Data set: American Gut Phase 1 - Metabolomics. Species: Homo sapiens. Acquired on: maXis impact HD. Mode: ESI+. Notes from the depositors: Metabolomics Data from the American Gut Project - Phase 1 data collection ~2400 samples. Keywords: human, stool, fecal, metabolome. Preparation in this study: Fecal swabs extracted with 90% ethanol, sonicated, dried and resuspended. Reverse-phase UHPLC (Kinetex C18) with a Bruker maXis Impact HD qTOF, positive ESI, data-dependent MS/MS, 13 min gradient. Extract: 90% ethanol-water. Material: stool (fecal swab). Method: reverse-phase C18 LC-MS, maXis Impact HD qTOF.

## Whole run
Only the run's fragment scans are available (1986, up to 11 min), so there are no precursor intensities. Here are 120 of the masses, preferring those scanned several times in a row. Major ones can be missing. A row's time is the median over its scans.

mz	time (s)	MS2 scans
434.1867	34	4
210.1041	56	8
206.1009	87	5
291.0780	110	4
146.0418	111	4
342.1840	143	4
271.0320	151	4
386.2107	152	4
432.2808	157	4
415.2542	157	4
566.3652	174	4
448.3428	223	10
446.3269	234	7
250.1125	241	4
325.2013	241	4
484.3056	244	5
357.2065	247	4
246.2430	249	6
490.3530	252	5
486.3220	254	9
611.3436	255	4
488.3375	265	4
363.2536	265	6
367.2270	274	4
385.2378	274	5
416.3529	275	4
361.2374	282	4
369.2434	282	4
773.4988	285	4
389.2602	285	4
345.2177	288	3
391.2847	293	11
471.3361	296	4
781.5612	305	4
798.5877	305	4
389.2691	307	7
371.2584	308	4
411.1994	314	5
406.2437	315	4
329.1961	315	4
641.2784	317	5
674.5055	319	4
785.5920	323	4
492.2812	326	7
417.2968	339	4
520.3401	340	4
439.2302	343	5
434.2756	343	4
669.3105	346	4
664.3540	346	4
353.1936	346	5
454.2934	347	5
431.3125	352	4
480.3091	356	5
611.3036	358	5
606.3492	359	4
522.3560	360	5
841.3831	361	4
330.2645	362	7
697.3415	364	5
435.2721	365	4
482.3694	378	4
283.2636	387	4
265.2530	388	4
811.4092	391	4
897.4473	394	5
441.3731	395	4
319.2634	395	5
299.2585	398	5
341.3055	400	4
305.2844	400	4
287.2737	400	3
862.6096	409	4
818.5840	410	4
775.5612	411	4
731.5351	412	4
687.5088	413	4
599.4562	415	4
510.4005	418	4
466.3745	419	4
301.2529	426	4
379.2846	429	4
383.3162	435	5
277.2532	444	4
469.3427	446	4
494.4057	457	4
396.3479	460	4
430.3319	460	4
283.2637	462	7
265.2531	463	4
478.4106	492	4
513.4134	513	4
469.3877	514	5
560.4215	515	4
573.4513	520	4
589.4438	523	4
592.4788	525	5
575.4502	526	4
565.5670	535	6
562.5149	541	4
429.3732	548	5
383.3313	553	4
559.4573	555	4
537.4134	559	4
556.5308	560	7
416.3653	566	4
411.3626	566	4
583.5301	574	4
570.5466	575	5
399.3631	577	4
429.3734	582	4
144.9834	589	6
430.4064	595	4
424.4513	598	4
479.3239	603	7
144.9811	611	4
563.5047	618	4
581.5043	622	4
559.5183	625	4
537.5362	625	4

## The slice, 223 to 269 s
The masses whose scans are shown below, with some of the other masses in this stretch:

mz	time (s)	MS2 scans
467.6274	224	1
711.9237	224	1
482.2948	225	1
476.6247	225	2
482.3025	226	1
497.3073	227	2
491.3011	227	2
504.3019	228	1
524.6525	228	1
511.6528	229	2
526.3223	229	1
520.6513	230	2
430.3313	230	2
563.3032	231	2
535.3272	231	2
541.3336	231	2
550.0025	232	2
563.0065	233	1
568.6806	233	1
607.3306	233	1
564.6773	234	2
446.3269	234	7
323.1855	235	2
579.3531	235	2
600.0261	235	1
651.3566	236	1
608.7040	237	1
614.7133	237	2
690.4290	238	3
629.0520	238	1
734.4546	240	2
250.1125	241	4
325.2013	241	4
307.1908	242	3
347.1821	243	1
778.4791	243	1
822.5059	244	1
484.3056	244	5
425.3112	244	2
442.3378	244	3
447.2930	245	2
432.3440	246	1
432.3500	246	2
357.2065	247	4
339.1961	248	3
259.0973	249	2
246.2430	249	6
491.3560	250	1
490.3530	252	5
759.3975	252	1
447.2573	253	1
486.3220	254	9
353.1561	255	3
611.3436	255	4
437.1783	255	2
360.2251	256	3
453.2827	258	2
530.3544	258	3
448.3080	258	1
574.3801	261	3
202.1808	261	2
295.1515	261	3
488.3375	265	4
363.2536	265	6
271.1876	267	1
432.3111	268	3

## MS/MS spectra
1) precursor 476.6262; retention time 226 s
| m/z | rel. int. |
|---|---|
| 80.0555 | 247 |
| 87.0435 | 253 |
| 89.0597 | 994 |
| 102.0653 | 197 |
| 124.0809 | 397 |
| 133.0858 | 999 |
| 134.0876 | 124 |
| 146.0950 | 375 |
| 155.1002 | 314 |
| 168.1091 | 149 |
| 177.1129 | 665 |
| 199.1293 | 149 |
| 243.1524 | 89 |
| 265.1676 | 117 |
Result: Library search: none. No confident formula. Small ions: 89.0597 C4H9O2+. Commonly read as 89.0597 (polyethylene glycol unit), though other structures fit.

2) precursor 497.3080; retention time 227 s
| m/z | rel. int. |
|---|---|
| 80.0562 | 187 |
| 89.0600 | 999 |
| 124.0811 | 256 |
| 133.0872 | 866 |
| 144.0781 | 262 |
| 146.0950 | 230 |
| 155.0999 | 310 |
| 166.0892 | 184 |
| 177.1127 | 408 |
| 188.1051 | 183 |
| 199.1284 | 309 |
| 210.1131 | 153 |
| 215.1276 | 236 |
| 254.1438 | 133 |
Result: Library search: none. No confident formula. Small ions: 89.0600 C4H9O2+. Commonly read as 89.0600 (polyethylene glycol unit), though other structures fit.

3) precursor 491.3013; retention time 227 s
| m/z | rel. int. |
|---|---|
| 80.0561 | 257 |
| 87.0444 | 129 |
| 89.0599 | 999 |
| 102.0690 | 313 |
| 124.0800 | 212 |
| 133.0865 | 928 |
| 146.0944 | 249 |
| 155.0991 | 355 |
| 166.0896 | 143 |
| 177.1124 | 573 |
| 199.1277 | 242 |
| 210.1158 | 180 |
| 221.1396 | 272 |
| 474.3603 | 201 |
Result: Tentative composition C28H43O7+. Another ion of the same compound would help confirm this.
Annotated peaks: 87.0444 = C4H7O2+

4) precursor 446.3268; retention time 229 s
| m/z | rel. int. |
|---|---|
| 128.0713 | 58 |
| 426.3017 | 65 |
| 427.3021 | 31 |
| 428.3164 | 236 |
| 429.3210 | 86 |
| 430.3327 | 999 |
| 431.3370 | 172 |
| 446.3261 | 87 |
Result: The ion is C27H44NO4+.

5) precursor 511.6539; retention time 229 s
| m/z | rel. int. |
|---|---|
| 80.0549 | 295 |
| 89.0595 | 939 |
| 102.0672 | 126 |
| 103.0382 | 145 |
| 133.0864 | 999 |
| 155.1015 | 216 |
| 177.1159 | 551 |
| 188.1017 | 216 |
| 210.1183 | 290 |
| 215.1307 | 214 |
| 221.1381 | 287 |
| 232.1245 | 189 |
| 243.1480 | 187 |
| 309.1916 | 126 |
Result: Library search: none. No confident formula. Small ions: 133.0864 C6H13O3+, 89.0595 C4H9O2+. Commonly read as 133.0864 (polyethylene glycol unit), 89.0595 (polyethylene glycol unit), though other structures fit.

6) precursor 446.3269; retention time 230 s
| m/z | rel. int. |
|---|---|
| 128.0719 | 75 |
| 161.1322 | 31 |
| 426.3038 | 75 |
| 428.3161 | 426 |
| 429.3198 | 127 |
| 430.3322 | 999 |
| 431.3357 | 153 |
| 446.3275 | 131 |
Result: The ion is C27H44NO4+.

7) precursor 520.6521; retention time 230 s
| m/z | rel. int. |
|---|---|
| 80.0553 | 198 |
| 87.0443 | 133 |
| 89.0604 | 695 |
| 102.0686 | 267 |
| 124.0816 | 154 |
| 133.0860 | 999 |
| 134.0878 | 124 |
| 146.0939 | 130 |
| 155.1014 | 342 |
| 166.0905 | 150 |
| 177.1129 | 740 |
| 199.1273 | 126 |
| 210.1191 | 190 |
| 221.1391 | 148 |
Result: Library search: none. No confident formula. Small ions: 89.0604 C4H9O2+, 87.0443 C4H7O2+. Commonly read as 89.0604 (polyethylene glycol unit), though other structures fit.

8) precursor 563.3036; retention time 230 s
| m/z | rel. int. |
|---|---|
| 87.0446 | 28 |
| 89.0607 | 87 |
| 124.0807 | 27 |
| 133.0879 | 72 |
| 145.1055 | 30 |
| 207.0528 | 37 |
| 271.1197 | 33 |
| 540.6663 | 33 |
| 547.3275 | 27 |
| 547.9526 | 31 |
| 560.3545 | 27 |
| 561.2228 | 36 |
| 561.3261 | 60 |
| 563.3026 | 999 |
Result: The ion is C25H48NaO12+. Another ion of the same compound would help confirm this.

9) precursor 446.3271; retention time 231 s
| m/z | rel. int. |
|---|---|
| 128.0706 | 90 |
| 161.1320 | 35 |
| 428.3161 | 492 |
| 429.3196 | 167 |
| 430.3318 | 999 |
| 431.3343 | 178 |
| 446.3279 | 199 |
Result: The ion is C27H44NO4+.

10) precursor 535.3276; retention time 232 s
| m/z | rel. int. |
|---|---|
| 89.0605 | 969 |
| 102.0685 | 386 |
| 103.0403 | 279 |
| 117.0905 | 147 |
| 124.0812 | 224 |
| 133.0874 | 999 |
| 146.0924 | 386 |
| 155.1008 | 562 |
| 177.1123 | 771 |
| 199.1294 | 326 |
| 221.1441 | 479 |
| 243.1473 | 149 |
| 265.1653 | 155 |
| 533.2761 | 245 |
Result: Tentative composition C30H47O8+. This scan alone may not settle the call.
Annotated peaks: 265.1653 = C12H25O6+; 117.0905 = C6H13O2+; 103.0403 = C4H7O3+

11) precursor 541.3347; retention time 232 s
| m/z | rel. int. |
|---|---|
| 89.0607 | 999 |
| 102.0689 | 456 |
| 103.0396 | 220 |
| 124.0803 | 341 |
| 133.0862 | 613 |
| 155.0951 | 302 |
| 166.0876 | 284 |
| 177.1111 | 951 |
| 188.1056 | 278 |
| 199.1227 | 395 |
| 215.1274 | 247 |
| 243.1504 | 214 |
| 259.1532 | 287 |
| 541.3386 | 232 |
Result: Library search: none. No confident formula. Small ions: 103.0396 C4H7O3+, 89.0607 C4H9O2+. Commonly read as 89.0607 (polyethylene glycol unit), though other structures fit.

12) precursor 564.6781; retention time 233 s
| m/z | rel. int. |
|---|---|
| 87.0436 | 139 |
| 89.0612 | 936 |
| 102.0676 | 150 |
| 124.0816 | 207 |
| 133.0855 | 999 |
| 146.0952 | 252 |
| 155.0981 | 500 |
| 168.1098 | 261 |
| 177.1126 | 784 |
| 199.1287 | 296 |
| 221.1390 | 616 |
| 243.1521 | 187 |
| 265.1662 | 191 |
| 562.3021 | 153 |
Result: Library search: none. No confident formula. Small ions: 87.0436 C4H7O2+.

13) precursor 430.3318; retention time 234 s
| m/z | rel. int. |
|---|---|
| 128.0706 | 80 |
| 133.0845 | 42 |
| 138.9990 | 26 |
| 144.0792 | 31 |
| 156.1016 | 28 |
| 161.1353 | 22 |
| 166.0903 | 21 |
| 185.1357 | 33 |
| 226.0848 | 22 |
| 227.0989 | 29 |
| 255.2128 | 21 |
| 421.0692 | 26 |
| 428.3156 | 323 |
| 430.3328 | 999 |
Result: The ion is C27H44NO3+.

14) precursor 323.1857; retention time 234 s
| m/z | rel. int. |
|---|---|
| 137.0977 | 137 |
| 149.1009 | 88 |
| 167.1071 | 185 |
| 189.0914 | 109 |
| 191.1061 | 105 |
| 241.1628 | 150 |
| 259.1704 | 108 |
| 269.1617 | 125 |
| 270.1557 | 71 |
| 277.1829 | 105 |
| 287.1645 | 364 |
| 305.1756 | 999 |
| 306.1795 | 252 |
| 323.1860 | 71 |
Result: Ion C18H27O5+, likely [M+H]+ of C18H26O5; structure open.
Annotated peaks: 323.1860 = C18H27O5+ (precursor); 305.1756 = C18H25O4+ (loss of H2O); 287.1645 = C18H23O3+ (loss of 2 H2O); 259.1704 = C17H23O2+ (loss of CH2O2 + H2O); 189.0914 = C12H13O2+; 167.1071 = C10H15O2+

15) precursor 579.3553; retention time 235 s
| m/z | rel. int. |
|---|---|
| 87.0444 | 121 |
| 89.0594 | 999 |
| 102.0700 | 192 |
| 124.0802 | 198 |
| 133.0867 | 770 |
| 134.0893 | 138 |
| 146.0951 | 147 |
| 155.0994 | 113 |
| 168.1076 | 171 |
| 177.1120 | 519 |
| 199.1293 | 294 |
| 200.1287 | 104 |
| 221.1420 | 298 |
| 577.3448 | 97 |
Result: Tentative composition C32H51O9+. This scan alone may not settle the call.
Annotated peaks: 87.0444 = C4H7O2+

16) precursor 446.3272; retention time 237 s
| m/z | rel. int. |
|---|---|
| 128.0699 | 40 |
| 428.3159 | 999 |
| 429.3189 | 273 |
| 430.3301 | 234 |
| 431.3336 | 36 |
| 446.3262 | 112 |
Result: The ion is C27H44NO4+. This scan alone may not settle the call.
Annotated peaks: 446.3262 = C27H44NO4+ (precursor); 428.3159 = C27H42NO3+ (loss of H2O)

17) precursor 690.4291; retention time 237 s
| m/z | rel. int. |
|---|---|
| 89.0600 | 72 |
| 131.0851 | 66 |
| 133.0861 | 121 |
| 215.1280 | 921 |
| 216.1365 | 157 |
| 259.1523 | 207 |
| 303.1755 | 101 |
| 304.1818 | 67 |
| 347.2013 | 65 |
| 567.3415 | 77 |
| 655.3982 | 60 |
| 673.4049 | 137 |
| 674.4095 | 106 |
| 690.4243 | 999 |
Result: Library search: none. No confident formula. Neutral losses: NH3 to 673.4049. Small ions: 89.0600 C4H9O2+.

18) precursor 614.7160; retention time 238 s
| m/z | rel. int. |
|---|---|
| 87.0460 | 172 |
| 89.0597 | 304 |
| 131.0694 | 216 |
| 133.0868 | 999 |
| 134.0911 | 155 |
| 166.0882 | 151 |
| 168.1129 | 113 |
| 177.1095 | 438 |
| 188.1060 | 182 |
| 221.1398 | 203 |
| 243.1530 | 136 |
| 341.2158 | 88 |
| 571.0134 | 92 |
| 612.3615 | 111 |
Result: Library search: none. No confident formula. Small ions: 133.0868 C6H13O3+, 89.0597 C4H9O2+. Commonly read as 133.0868 (polyethylene glycol unit), 89.0597 (polyethylene glycol unit), though other structures fit.

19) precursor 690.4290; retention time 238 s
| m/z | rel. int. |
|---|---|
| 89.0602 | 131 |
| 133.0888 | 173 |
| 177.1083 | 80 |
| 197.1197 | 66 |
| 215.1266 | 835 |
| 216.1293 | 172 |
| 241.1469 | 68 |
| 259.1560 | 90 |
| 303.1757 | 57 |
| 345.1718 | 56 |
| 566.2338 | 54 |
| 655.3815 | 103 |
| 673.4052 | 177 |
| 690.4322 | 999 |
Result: The ion is C31H64NO15+. This scan alone may not settle the call.

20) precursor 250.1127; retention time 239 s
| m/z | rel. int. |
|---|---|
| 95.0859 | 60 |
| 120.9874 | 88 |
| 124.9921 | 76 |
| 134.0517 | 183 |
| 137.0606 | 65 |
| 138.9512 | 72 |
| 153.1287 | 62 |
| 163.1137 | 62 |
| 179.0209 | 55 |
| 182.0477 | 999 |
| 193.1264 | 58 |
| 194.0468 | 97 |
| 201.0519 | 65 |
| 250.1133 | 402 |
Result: Tentative composition C11H16N5S+. Possibly formed in the source.

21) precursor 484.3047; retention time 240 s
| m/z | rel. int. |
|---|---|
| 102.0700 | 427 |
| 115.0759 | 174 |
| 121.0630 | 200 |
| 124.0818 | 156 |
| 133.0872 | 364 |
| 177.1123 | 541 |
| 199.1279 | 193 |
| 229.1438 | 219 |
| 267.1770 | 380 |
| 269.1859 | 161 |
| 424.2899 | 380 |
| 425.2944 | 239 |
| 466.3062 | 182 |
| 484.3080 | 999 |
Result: Tentative composition C29H42NO5+. This scan alone may not settle the call.

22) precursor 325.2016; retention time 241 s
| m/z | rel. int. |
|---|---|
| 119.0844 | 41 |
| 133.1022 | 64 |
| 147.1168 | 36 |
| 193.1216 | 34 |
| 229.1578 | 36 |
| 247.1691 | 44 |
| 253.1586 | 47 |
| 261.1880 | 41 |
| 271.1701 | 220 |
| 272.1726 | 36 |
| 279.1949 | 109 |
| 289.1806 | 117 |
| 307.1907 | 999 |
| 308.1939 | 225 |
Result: Ion C18H29O5+, likely [M+H]+ of C18H28O5; structure open.
Annotated peaks: 307.1907 = C18H27O4+ (loss of H2O); 289.1806 = C18H25O3+ (loss of 2 H2O); 271.1701 = C18H23O2+ (loss of 3 H2O); 253.1586 = C18H21O+; 247.1691 = C16H23O2+ (loss of C2H6O3); 133.1022 = C10H13+

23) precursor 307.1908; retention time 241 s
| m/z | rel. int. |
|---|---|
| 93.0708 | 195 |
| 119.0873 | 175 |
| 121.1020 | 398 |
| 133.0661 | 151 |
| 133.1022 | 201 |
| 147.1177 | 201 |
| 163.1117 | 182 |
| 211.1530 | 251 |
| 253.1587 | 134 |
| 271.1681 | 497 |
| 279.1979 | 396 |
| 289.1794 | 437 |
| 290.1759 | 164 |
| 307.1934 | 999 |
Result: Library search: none. No confident formula. Neutral losses: CO to 279.1979, 3 H2O to 253.1587. Small ions: 147.1177 C11H15+, 133.1022 C10H13+, 121.1020 C9H13+, 93.0708 C7H9+.

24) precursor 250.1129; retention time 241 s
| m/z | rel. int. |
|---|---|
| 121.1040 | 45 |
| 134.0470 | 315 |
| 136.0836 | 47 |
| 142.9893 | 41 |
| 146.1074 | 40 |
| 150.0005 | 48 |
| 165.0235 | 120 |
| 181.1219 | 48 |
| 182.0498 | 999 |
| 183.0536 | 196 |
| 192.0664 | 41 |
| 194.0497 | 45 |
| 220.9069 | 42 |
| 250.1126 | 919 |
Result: Ion C11H16N5S+, likely [M+H]+ of C11H15N5S; structure open.
Annotated peaks: 250.1126 = C11H16N5S+ (precursor); 194.0497 = C7H8N5S+ (loss of C4H8); 182.0498 = C6H8N5S+ (loss of C5H8); 165.0235 = C6H5N4S+ (loss of C5H11N); 134.0470 = C5H4N5+
Possible structures for C11H15N5S [M+H]+ (probability): N-(3-methylbut-2-enyl)-2-methylsulfanyl-7H-purin-6-amine, CSc1nc(NCC=C(C)C)c2[nH]cnc2n1, p=0.34; something else, p=0.66

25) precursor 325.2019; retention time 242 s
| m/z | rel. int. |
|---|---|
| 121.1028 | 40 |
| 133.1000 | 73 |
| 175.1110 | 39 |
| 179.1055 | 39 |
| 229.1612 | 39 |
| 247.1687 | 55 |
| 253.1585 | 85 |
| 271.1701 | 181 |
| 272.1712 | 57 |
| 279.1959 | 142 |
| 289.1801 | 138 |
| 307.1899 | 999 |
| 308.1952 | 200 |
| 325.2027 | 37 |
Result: Tentative composition C18H29O5+. Another ion of the same compound would help confirm this.

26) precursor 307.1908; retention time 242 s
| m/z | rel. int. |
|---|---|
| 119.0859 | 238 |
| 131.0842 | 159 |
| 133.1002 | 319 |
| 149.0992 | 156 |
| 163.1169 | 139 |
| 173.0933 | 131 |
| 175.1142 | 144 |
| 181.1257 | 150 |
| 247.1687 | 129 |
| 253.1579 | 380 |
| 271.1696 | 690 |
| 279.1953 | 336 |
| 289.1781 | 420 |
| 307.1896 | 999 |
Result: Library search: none. No confident formula. Neutral losses: 2 H2O to 271.1696. Small ions: 119.0859 C9H11+.

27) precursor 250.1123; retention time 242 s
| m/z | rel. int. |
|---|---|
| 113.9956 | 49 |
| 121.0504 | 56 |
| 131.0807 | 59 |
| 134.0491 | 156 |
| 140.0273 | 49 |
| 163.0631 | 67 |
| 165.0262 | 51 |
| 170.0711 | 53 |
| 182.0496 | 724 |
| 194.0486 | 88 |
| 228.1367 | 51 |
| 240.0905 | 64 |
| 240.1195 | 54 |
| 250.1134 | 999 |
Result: Ion C11H16N5S+, likely [M+H]+ of C11H15N5S; structure open.
Annotated peaks: 250.1134 = C11H16N5S+ (precursor); 182.0496 = C6H8N5S+ (loss of C5H8); 170.0711 = C10H8N3+; 140.0273 = C5H6N3S+; 121.0504 = C5H5N4+
Possible structures for C11H15N5S [M+H]+ (probability): N-(3-methylbut-2-enyl)-2-methylsulfanyl-7H-purin-6-amine, CSc1nc(NCC=C(C)C)c2[nH]cnc2n1, p=0.21; something else, p=0.79

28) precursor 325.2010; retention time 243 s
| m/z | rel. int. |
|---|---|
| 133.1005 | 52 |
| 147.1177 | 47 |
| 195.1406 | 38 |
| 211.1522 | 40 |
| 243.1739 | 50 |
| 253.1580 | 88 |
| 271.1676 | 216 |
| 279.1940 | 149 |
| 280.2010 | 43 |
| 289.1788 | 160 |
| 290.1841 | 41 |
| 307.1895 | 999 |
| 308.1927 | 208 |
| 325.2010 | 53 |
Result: The ion is C18H29O5+. Another ion of the same compound would help confirm this.

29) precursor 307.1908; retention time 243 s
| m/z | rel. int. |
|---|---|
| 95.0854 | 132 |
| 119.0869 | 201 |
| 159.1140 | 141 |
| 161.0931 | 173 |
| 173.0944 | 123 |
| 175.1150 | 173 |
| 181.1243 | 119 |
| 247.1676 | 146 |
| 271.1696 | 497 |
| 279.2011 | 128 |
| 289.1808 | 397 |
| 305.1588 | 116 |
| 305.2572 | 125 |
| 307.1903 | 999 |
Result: The ion is C18H27O4+.

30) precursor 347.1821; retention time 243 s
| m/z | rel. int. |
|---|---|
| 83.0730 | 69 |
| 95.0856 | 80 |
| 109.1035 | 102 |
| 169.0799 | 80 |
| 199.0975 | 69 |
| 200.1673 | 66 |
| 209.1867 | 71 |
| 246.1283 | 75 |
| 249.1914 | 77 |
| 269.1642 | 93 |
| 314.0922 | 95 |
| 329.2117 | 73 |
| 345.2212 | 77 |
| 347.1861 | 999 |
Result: Elutes with scan 22, and together they fit one molecule, C18H28O5, as [M+H]+ there and [M+Na]+ here. The ion is then C18H28NaO5+.

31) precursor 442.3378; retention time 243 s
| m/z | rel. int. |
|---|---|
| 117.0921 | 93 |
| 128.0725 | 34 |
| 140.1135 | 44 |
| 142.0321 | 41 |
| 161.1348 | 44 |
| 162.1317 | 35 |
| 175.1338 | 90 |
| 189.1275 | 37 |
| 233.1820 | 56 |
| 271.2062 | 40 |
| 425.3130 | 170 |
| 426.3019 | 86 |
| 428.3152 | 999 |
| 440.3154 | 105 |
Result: Tentative composition C21H48NO8+. This scan alone may not settle the call. Some main peaks are unassigned, so the spectrum may be mixed.

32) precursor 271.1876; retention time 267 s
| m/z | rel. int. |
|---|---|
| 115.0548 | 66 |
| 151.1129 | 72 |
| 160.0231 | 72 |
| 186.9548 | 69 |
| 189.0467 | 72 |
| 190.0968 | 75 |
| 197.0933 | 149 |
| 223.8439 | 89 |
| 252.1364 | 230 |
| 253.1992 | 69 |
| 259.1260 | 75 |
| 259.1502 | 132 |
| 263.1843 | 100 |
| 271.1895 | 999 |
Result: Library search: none. No confident formula.

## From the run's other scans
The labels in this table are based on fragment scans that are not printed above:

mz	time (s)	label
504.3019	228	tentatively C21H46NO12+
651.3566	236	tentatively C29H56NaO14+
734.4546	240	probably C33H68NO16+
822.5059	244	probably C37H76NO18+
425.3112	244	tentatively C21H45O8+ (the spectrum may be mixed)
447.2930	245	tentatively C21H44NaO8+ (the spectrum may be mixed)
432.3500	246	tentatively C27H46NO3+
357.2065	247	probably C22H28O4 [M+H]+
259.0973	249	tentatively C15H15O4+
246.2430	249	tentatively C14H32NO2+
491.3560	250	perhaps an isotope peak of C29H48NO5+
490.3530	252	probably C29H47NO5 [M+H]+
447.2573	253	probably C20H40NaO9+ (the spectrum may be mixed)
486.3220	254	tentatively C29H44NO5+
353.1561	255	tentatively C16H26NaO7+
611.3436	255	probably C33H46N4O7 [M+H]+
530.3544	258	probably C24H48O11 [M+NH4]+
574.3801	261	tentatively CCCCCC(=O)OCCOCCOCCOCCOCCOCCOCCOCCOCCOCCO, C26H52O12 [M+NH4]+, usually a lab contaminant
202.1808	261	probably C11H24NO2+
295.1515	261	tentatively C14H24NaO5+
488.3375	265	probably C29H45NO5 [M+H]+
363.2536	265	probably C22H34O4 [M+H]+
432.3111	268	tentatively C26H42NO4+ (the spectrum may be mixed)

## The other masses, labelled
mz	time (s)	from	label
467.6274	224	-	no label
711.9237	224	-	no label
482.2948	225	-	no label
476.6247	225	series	probably an ethoxylated polymer, in a series 44.026 Da apart in neutral mass
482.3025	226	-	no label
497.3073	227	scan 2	no label
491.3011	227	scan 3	tentatively C28H43O7+, in a PEG-type series, so probably a contaminant
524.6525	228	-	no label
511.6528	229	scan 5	no label
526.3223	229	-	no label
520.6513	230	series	probably an ethoxylated polymer, in a series 44.026 Da apart in neutral mass
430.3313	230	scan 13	probably C27H44NO3+
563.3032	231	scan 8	probably C25H48NaO12+
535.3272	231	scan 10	tentatively C30H47O8+, in a PEG-type series, so probably a contaminant
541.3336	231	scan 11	no label
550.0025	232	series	probably an ethoxylated polymer, in a series 44.026 Da apart in neutral mass
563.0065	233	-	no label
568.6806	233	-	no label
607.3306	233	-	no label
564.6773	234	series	probably an ethoxylated polymer, in a series 44.026 Da apart in neutral mass
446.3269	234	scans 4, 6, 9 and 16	probably C27H44NO4+
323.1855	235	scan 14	probably C18H26O5 [M+H]+
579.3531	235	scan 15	tentatively C32H51O9+, in a PEG-type series, so probably a contaminant
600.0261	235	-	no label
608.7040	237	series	probably an ethoxylated polymer, in a series 44.026 Da apart in neutral mass
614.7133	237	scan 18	no label
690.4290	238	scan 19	probably C31H64NO15+
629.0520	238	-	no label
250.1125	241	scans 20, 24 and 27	probably C11H15N5S [M+H]+
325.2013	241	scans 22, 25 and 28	probably C18H28O5 [M+H]+
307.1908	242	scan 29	probably C18H27O4+
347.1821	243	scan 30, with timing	probably [M+Na]+ of the molecule that gives 325.2013 (C18H28O5)
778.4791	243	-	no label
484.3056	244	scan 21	tentatively C29H42NO5+
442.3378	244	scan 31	tentatively C21H48NO8+ (the spectrum may be mixed)
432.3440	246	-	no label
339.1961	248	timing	probably [M+H-H2O]+ of the molecule that gives 357.2065 (C22H28O4)
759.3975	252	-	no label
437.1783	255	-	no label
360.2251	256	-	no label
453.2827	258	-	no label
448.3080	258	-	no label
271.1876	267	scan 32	no label

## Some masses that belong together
- At 241 s, 2 masses probably come from one molecule, C18H28O5: 325.2013 [M+H]+ and 347.1821 [M+Na]+.
- At 247 s, 2 masses probably come from one molecule, C22H28O4: 357.2065 [M+H]+ and 339.1961 [M+H-H2O]+.